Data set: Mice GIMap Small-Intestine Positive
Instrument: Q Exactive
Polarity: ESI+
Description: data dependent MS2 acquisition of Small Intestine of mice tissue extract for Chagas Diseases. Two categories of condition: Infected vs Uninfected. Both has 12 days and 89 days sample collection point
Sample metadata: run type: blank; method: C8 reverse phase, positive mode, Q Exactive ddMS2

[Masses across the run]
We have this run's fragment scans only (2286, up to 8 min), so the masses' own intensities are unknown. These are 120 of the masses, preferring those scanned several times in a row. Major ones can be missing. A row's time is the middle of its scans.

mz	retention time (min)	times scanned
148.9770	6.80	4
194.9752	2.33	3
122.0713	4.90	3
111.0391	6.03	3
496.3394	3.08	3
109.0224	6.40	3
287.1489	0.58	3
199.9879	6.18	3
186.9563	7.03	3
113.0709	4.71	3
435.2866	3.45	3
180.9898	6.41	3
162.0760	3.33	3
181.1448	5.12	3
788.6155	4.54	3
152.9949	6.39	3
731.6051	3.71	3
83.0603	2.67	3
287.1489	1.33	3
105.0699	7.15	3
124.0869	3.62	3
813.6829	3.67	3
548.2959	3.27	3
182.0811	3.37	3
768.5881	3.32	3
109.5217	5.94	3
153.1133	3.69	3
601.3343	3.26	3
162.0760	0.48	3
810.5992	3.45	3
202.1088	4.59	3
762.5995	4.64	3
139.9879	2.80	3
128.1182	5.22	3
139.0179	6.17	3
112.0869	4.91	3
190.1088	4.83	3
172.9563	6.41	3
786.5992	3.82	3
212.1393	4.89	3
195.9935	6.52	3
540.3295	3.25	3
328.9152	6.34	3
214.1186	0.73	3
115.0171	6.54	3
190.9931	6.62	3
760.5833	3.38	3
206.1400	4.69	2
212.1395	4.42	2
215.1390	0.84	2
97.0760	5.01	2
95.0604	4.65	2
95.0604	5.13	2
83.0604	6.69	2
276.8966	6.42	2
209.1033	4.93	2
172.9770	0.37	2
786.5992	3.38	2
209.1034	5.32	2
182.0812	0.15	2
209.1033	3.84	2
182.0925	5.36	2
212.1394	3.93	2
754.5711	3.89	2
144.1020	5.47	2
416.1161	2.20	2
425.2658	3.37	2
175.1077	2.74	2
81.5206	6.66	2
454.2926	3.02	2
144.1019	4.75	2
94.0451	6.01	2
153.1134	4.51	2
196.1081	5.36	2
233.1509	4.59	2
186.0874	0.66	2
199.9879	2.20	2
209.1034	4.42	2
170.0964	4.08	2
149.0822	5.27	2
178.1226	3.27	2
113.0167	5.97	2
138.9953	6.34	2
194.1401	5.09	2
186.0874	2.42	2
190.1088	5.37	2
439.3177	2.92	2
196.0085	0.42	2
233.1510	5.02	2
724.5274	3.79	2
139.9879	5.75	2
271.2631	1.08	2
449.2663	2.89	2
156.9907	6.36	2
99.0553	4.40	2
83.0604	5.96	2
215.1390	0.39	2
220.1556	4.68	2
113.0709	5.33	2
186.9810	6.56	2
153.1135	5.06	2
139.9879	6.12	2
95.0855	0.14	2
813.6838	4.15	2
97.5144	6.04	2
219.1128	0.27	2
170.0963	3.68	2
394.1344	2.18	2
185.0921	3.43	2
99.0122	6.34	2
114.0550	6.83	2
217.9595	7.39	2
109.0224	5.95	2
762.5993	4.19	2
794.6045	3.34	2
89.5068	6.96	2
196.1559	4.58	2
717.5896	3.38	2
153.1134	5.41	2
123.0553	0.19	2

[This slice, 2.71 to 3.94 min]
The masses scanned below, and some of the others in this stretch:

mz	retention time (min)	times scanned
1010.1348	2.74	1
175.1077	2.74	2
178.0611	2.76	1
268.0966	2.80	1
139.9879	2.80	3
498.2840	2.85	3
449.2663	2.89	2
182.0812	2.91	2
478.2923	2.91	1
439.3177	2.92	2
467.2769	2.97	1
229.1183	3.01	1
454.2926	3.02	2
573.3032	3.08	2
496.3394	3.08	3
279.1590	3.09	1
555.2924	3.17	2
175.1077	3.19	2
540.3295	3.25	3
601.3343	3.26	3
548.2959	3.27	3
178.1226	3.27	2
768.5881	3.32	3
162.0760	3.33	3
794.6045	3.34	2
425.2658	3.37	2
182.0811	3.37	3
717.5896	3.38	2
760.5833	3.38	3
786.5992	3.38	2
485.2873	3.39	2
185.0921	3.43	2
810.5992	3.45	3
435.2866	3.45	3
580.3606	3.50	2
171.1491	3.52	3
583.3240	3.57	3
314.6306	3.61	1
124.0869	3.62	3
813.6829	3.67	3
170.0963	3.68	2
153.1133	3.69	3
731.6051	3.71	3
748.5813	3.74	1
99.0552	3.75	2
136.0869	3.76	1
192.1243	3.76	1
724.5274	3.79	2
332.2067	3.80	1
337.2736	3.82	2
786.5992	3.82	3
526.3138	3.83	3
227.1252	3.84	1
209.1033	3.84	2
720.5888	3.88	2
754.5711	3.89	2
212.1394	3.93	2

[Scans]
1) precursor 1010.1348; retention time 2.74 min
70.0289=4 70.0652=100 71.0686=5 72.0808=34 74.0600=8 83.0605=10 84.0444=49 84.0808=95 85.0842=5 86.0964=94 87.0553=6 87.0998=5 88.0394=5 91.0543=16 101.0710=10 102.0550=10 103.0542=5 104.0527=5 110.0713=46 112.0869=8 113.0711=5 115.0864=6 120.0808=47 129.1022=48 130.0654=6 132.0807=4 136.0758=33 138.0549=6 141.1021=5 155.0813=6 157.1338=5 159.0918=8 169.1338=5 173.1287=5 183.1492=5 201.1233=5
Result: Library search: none. Formula: undetermined. Fragments with one fitting formula: 173.1287 C8H17N2O2+, 159.0918 C10H11N2+, 155.0813 C7H11N2O2+, 138.0549 C7H8NO2+, 136.0758 C8H10NO+, 130.0654 C9H8N+, 129.1022 C6H13N2O+, 120.0808 C8H10N+, 115.0864 C5H11N2O+, 112.0869 C5H10N3+, 110.0713 C5H8N3+, 103.0542 C8H7+, 102.0550 C4H8NO2+, 101.0710 C4H9N2O+, 91.0543 C7H7+, 87.0553 C3H7N2O+, 86.0964 C5H12N+, 84.0808 C5H10N+, 84.0444 C4H6NO+, 83.0605 C4H7N2+, 74.0600 C3H8NO+, 72.0808 C4H10N+, 70.0652 C4H8N+. Commonly read as 136.0758 (tyrosine immonium), 120.0808 (phenylalanine immonium), 110.0713 (histidine immonium), though other structures fit.

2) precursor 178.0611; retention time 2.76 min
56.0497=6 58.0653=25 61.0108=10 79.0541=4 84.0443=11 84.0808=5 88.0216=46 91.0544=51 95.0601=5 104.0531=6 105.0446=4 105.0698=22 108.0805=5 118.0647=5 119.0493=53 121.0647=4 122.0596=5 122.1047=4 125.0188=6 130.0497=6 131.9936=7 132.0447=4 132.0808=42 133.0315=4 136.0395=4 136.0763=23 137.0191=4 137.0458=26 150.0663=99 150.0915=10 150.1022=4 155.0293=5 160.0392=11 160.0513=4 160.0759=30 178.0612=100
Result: Best ion formula, uncertain: C8H8N3O2+. The call may need more than this one scan.

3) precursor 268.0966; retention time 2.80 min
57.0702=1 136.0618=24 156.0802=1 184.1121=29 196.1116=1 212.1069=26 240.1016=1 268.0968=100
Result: The ion is C16H14NO3+. (p = 0.97). Likely class: Coumarins and derivatives. May be an in-source fragment.
Peak assignments:
- m/z 184.1121 C13H14N+ (C3O3 lost)
- m/z 212.1069 C14H14NO+ (C2O2 lost)
- m/z 240.1016 C15H14NO2+ (CO lost)
- m/z 268.0968 C16H14NO3+ precursor

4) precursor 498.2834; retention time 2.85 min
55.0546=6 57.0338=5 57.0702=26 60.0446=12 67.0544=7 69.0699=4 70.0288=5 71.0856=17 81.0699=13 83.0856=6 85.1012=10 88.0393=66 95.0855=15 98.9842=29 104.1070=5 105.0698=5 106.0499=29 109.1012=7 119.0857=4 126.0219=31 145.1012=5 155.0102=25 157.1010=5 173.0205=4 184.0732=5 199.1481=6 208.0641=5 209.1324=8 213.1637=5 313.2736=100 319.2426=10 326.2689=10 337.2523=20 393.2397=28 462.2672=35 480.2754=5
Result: A weak lead: LPS 16:0, C22H44NO9P, [M+H]+. This scan alone may not settle the call. (p = 0.68).
Peak assignments:
- m/z 55.0546 C4H7+
- m/z 57.0338 C3H5O+
- m/z 57.0702 C4H9+
- m/z 60.0446 C2H6NO+
- m/z 67.0544 C5H7+
- m/z 69.0699 C5H9+
- m/z 70.0288 C3H4NO+
- m/z 71.0856 C5H11+
- m/z 81.0699 C6H9+
- m/z 83.0856 C6H11+
- m/z 85.1012 C6H13+
- m/z 88.0393 C3H6NO2+
- m/z 95.0855 C7H11+
- m/z 98.9842 H4O4P+
- m/z 104.1070 C5H14NO+
- m/z 105.0698 C8H9+
- m/z 106.0499 C3H8NO3+
- m/z 109.1012 C8H13+
- m/z 119.0857 C9H11+
- m/z 145.1012 C11H13+
- m/z 155.0102 C3H8O5P+
- m/z 157.1010 C12H13+
- m/z 173.0205 C3H10O6P+
- m/z 184.0732 C5H15NO4P+
- m/z 199.1481 C15H19+
- m/z 209.1324 C16H17+
- m/z 213.1637 C16H21+
- m/z 313.2736 C19H37O3+ (C3H8NO6P lost)
- m/z 326.2689 C19H36NO3+ (C3H9O6P lost)
- m/z 393.2397 C19H38O6P+ (C3H7NO3 lost)

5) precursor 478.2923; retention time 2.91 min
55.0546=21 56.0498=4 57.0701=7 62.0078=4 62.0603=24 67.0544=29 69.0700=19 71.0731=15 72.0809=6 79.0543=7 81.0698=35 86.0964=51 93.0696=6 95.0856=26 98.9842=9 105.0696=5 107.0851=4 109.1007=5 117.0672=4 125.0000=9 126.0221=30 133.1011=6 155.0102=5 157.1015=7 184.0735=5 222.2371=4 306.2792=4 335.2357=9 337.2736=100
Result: The ion is C23H45NO7P+. (p = 0.99). Likely class: Glycerophospholipids.
Peak assignments:
- m/z 55.0546 C4H7+
- m/z 57.0701 C4H9+
- m/z 62.0603 C2H8NO+
- m/z 67.0544 C5H7+
- m/z 69.0700 C5H9+
- m/z 72.0809 C4H10N+
- m/z 79.0543 C6H7+
- m/z 81.0698 C6H9+
- m/z 86.0964 C5H12N+
- m/z 93.0696 C7H9+
- m/z 95.0856 C7H11+
- m/z 98.9842 H4O4P+
- m/z 105.0696 C8H9+
- m/z 109.1007 C8H13+
- m/z 125.0000 C2H6O4P+
- m/z 133.1011 C10H13+
- m/z 155.0102 C3H8O5P+
- m/z 157.1015 C12H13+
- m/z 184.0735 C5H15NO4P+
- m/z 335.2357 C17H36O4P+ (C6H9NO3 lost)
- m/z 337.2736 C21H37O3+ (C2H8NO4P lost)

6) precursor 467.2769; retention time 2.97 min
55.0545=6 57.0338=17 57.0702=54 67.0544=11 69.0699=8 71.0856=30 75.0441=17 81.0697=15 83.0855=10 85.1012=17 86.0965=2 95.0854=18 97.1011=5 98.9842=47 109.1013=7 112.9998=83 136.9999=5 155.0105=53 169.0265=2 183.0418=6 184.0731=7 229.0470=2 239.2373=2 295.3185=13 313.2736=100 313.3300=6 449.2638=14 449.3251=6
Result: Best ion formula, uncertain: C22H44O8P+. (p = 0.68).
Peak assignments:
- m/z 55.0545 C4H7+
- m/z 57.0338 C3H5O+
- m/z 57.0702 C4H9+
- m/z 67.0544 C5H7+
- m/z 69.0699 C5H9+
- m/z 71.0856 C5H11+
- m/z 75.0441 C3H7O2+
- m/z 81.0697 C6H9+
- m/z 83.0855 C6H11+
- m/z 85.1012 C6H13+
- m/z 95.0854 C7H11+
- m/z 97.1011 C7H13+
- m/z 98.9842 H4O4P+
- m/z 109.1013 C8H13+
- m/z 112.9998 CH6O4P+
- m/z 136.9999 C3H6O4P+
- m/z 155.0105 C3H8O5P+
- m/z 183.0418 C5H12O5P+
- m/z 313.2736 C19H37O3+ (C3H7O5P lost)

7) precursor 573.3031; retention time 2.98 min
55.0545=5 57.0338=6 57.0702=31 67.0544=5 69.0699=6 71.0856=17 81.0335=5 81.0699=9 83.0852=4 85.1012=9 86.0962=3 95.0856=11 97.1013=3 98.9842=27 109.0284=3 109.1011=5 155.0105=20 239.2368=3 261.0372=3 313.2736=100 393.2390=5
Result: A weak lead: LPI 16:0, C25H49O12P, [M+H]+. (p = 0.51).
Peak assignments:
- m/z 55.0545 C4H7+
- m/z 57.0338 C3H5O+
- m/z 57.0702 C4H9+
- m/z 67.0544 C5H7+
- m/z 69.0699 C5H9+
- m/z 71.0856 C5H11+
- m/z 81.0335 C5H5O+
- m/z 81.0699 C6H9+
- m/z 85.1012 C6H13+
- m/z 95.0856 C7H11+
- m/z 98.9842 H4O4P+
- m/z 109.1011 C8H13+
- m/z 155.0105 C3H8O5P+
- m/z 313.2736 C19H37O3+
- m/z 393.2390 C19H38O6P+ (C6H12O6 lost)

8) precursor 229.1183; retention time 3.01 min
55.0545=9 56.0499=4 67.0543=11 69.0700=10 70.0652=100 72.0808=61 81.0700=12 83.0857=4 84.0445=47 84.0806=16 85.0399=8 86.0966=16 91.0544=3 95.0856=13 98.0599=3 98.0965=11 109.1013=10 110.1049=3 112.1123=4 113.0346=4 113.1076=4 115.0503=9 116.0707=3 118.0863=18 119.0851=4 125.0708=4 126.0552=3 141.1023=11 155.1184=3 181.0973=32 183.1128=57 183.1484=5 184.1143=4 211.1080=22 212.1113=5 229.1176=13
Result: [M+H]+ of C10H16N2O4; a weak lead is Pyroglutamylvaline, CC(C)C(NC(=O)C1CCC(=O)N1)C(=O)O or something close to it. (p = 0.52). Likely class: Carboxylic acids and derivatives.
Chance of each structure for C10H16N2O4 [M+H]+:
- Pyroglutamylvaline, CC(C)C(NC(=O)C1CCC(=O)N1)C(=O)O, p=34%
- 3-(3,6-dioxo-5-propan-2-ylpiperazin-2-yl)propanoic acid, CC(C)C1NC(=O)C(CCC(=O)O)NC1=O, p=4%
- other, p=62%
Peak assignments:
- m/z 55.0545 C4H7+ (C6H10N2O4 lost)
- m/z 67.0543 C5H7+ (C5H10N2O4 lost)
- m/z 69.0700 C5H9+ (C5H8N2O4 lost)
- m/z 70.0652 C4H8N+ (C6H9NO4 lost)
- m/z 72.0808 C4H10N+ (C6H7NO4 lost)
- m/z 81.0700 C6H9+ (C4H8N2O4 lost)
- m/z 84.0445 C4H6NO+ (C6H11NO3 lost)
- m/z 84.0806 C5H10N+ (C5H7NO4 lost)
- m/z 85.0399 C3H5N2O+ (C7H12O3 lost)
- m/z 86.0966 C5H12N+ (C5H5NO4 lost)
- m/z 95.0856 C7H11+ (C3H6N2O4 lost)
- m/z 98.0965 C6H12N+ (C4H5NO4 lost)
- m/z 109.1013 C8H13+ (C2H4N2O4 lost)
- m/z 113.0346 C4H5N2O2+ (C6H12O2 lost)
- m/z 115.0503 C4H7N2O2+ (C6H10O2 lost)
- m/z 118.0863 C5H12NO2+ (C5H5NO2 lost)
- m/z 125.0708 C6H9N2O+ (C4H8O3 lost)
- m/z 141.1023 C7H13N2O+ (C3H4O3 lost)
- m/z 181.0973 C9H13N2O2+ (CH4O2 lost)
- m/z 183.1128 C9H15N2O2+ (CH2O2 lost)
- m/z 211.1080 C10H15N2O3+ (H2O lost)
- m/z 229.1176 C10H17N2O4+ precursor

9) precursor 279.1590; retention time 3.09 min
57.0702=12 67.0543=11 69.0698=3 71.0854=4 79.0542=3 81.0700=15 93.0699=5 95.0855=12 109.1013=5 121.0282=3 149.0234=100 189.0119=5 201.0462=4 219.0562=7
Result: Tentative: Dibutyl phthalate (C16H22O4, [M+H]+), CCCCOC(=O)c1ccccc1C(=O)OCCCC, or a close isomer. Belongs to Benzenoids > Benzene and substituted derivatives.
Peak assignments:
- m/z 57.0702 C4H9+
- m/z 67.0543 C5H7+
- m/z 69.0698 C5H9+
- m/z 79.0542 C6H7+
- m/z 81.0700 C6H9+ (C10H14O4 lost)
- m/z 95.0855 C7H11+ (C9H12O4 lost)
- m/z 109.1013 C8H13+ (C8H10O4 lost)
- m/z 121.0282 C7H5O2+ (C9H18O2 lost)
- m/z 149.0234 C8H5O3+ (C8H18O lost)

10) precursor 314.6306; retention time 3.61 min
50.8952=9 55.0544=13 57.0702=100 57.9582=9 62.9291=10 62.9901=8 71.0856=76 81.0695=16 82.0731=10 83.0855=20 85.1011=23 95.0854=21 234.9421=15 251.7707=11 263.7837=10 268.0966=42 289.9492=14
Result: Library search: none. Formula: undetermined. Fragments with one fitting formula: 95.0854 C7H11+, 85.1011 C6H13+, 83.0855 C6H11+, 81.0695 C6H9+, 71.0856 C5H11+, 57.0702 C4H9+, 55.0544 C4H7+.

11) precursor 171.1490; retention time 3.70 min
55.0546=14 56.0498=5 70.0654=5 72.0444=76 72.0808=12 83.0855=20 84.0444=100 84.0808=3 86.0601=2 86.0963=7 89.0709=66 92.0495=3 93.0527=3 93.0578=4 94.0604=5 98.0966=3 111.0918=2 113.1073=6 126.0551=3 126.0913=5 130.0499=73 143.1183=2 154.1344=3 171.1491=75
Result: Best ion formula, uncertain: C9H19N2O+. (p = 0.57).
Peak assignments:
- m/z 55.0546 C4H7+ (C5H12N2O lost)
- m/z 56.0498 C3H6N+ (C6H13NO lost)
- m/z 70.0654 C4H8N+ (C5H11NO lost)
- m/z 72.0444 C3H6NO+ (C6H13N lost)
- m/z 72.0808 C4H10N+ (C5H9NO lost)
- m/z 83.0855 C6H11+ (C3H8N2O lost)
- m/z 84.0444 C4H6NO+ (C5H13N lost)
- m/z 86.0963 C5H12N+ (C4H7NO lost)
- m/z 89.0709 C3H9N2O+ (C6H10 lost)
- m/z 113.1073 C6H13N2+ (C3H6O lost)
- m/z 126.0913 C7H12NO+ (C2H7N lost)
- m/z 171.1491 C9H19N2O+ precursor

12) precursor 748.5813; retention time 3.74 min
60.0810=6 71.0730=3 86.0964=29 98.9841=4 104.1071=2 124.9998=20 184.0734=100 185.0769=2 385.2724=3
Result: Lipid: PC 33:0 (C41H82NO8P, [M+H]+).
Peak assignments:
- m/z 60.0810 C3H10N+
- m/z 86.0964 C5H12N+
- m/z 124.9998 C2H6O4P+
- m/z 184.0734 C5H15NO4P+

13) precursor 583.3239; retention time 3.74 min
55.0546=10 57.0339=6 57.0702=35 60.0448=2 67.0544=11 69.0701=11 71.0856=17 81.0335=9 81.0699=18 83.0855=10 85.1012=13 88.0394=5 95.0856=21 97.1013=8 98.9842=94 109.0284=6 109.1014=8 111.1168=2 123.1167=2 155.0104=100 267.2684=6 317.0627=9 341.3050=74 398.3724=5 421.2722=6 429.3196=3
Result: Probably LPI 18:0, C27H53O12P, as [M+H-H2O]+. (p = 0.89).
Peak assignments:
- m/z 55.0546 C4H7+
- m/z 57.0339 C3H5O+
- m/z 57.0702 C4H9+
- m/z 67.0544 C5H7+
- m/z 69.0701 C5H9+
- m/z 71.0856 C5H11+
- m/z 81.0335 C5H5O+
- m/z 81.0699 C6H9+
- m/z 83.0855 C6H11+
- m/z 85.1012 C6H13+
- m/z 95.0856 C7H11+
- m/z 97.1013 C7H13+
- m/z 98.9842 H4O4P+
- m/z 109.0284 C6H5O2+
- m/z 109.1014 C8H13+
- m/z 155.0104 C3H8O5P+
- m/z 267.2684 C18H35O+
- m/z 317.0627 C9H18O10P+
- m/z 341.3050 C21H41O3+
- m/z 421.2722 C21H42O6P+ (C6H10O5 lost)

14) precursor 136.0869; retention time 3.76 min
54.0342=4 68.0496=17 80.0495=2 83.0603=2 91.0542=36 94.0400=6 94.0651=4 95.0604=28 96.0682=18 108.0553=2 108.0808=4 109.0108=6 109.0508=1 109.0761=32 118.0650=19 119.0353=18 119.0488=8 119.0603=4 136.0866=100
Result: The ion is C7H10N3+. (p = 1.00).
Peak assignments:
- m/z 54.0342 C3H4N+ (C4H6N2 lost)
- m/z 68.0496 C4H6N+ (C3H4N2 lost)
- m/z 80.0495 C5H6N+ (C2H4N2 lost)
- m/z 83.0603 C4H7N2+ (C3H3N lost)
- m/z 94.0400 C4H4N3+ (C3H6 lost)
- m/z 94.0651 C6H8N+ (CH2N2 lost)
- m/z 95.0604 C5H7N2+ (C2H3N lost)
- m/z 108.0553 C5H6N3+ (C2H4 lost)
- m/z 109.0761 C6H9N2+ (HCN lost)
- m/z 119.0603 C7H7N2+ (NH3 lost)
- m/z 136.0866 C7H10N3+ precursor

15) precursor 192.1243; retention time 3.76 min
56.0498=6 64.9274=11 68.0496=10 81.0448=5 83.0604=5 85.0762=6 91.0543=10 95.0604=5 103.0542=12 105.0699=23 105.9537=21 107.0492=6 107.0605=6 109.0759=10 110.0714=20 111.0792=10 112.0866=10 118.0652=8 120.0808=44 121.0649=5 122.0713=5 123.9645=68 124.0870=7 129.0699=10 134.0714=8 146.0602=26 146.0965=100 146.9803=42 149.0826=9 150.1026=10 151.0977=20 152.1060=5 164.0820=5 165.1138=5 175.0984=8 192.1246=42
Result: Best ion formula, uncertain: C9H14N5+. Some main peaks are unassigned, so the spectrum may be mixed.

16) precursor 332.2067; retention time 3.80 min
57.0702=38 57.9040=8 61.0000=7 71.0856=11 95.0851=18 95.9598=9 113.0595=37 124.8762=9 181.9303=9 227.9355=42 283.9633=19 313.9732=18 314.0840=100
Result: Best ion formula, uncertain: C16H30NO6+. This scan alone may not settle the call.

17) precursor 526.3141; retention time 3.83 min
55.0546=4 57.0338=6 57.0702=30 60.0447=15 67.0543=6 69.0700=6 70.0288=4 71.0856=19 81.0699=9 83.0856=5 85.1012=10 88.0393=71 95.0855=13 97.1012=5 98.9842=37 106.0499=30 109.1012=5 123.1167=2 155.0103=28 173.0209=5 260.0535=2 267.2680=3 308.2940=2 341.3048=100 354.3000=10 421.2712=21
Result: A weak lead: LPS 18:0, C24H48NO9P, [M+H]+. (p = 0.70).
Peak assignments:
- m/z 57.0338 C3H5O+
- m/z 57.0702 C4H9+
- m/z 60.0447 C2H6NO+
- m/z 67.0543 C5H7+
- m/z 69.0700 C5H9+
- m/z 71.0856 C5H11+
- m/z 81.0699 C6H9+
- m/z 83.0856 C6H11+
- m/z 85.1012 C6H13+
- m/z 88.0393 C3H6NO2+
- m/z 95.0855 C7H11+
- m/z 97.1012 C7H13+
- m/z 98.9842 H4O4P+
- m/z 106.0499 C3H8NO3+
- m/z 109.1012 C8H13+
- m/z 155.0103 C3H8O5P+
- m/z 173.0209 C3H10O6P+
- m/z 341.3048 C21H41O3+ (C3H8NO6P lost)
- m/z 354.3000 C21H40NO3+ (C3H9O6P lost)
- m/z 421.2712 C21H42O6P+ (C3H7NO3 lost)

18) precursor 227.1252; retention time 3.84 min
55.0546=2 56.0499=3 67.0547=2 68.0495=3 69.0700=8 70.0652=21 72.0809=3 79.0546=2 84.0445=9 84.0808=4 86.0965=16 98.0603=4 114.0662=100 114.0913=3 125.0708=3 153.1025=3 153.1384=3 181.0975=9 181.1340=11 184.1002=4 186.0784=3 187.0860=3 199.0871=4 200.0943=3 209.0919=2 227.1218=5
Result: Best ion formula, uncertain: C8H15N6O2+. Another ion of the same compound would help confirm this. (p = 0.58).
Peak assignments:
- m/z 70.0652 C4H8N+ (C4H7N5O2 lost)
- m/z 84.0445 C4H6NO+ (C4H9N5O lost)
- m/z 86.0965 C5H12N+ (C3H3N5O2 lost)
- m/z 114.0662 C4H8N3O+ (C4H7N3O lost)

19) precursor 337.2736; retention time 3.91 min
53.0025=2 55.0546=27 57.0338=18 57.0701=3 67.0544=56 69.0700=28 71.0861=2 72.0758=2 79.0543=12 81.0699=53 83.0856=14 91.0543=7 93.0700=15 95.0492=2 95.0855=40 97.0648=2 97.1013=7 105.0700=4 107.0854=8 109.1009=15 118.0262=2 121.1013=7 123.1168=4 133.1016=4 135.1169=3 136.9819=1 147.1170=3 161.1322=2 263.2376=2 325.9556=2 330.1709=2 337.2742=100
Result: Probably MG 18:2, C21H38O4, as [M+H-H2O]+. (p = 0.70).
Peak assignments:
- m/z 55.0546 C4H7+
- m/z 57.0338 C3H5O+
- m/z 57.0701 C4H9+
- m/z 67.0544 C5H7+
- m/z 69.0700 C5H9+
- m/z 79.0543 C6H7+
- m/z 81.0699 C6H9+
- m/z 83.0856 C6H11+
- m/z 91.0543 C7H7+
- m/z 93.0700 C7H9+
- m/z 95.0855 C7H11+
- m/z 97.1013 C7H13+
- m/z 105.0700 C8H9+
- m/z 107.0854 C8H11+
- m/z 109.1009 C8H13+
- m/z 121.1013 C9H13+
- m/z 123.1168 C9H15+
- m/z 133.1016 C10H13+
- m/z 135.1169 C10H15+
- m/z 147.1170 C11H15+ (C10H22O3 lost)
- m/z 337.2742 C21H37O3+ precursor

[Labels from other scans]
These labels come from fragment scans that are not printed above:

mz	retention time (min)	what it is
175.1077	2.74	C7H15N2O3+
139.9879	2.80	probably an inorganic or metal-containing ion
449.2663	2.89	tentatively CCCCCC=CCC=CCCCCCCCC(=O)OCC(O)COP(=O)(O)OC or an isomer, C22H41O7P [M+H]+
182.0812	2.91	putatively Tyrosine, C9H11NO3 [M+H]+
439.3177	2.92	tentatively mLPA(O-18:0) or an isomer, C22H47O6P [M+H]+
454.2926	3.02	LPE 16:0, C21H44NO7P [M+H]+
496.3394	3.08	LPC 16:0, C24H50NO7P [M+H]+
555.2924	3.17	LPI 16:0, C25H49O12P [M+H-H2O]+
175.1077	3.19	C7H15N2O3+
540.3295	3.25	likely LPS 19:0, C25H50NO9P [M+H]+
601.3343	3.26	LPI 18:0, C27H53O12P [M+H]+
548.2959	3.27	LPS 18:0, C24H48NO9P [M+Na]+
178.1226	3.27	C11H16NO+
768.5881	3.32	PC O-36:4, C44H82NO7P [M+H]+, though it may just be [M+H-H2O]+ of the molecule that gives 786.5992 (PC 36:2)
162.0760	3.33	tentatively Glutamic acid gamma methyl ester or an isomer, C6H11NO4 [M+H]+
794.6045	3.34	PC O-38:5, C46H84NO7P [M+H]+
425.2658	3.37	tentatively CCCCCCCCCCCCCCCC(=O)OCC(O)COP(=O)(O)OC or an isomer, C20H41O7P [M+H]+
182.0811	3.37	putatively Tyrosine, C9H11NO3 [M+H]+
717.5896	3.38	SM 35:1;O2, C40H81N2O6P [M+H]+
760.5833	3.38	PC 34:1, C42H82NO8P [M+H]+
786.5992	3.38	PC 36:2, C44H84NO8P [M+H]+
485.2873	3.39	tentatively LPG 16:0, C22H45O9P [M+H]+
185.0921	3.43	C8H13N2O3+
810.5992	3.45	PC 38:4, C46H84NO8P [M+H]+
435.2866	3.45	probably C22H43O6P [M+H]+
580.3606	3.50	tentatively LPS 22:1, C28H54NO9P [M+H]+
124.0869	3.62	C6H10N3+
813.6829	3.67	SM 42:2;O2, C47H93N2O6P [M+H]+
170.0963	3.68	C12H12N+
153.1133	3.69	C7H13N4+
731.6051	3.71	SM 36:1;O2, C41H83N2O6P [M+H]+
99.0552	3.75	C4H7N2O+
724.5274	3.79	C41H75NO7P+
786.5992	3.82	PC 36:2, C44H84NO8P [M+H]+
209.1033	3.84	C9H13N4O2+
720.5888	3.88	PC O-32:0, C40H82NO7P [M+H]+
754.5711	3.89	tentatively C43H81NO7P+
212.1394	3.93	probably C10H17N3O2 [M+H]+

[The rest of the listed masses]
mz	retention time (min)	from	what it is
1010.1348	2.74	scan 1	not assigned
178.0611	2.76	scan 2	tentatively C8H8N3O2+
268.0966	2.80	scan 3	C16H14NO3+
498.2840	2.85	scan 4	tentatively LPS 16:0, C22H44NO9P [M+H]+
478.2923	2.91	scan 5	C23H45NO7P+
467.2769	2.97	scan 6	tentatively C22H44O8P+
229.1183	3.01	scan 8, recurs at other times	tentatively Pyroglutamylvaline or an isomer, C10H16N2O4 [M+H]+ (perhaps background, or a peak's tail)
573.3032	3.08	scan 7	tentatively LPI 16:0, C25H49O12P [M+H]+
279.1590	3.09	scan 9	tentatively Dibutyl phthalate or an isomer, C16H22O4 [M+H]+, usually a lab contaminant
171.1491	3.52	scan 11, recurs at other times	tentatively C9H19N2O+ (perhaps background, or a peak's tail)
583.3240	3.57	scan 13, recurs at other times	likely LPI 18:0, C27H53O12P [M+H-H2O]+ (perhaps background, or a peak's tail)
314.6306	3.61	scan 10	not assigned
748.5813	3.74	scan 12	PC 33:0, C41H82NO8P [M+H]+
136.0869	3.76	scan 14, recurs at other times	C7H10N3+ (perhaps background, or a peak's tail)
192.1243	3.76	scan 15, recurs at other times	tentatively C9H14N5+ (the spectrum may be mixed) (perhaps background, or a peak's tail)
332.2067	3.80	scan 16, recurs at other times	tentatively C16H30NO6+ (perhaps background, or a peak's tail)
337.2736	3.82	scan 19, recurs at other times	likely MG 18:2, C21H38O4 [M+H-H2O]+ (perhaps background, or a peak's tail)
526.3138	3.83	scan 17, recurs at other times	tentatively LPS 18:0, C24H48NO9P [M+H]+ (perhaps background, or a peak's tail)
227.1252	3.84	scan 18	tentatively C8H15N6O2+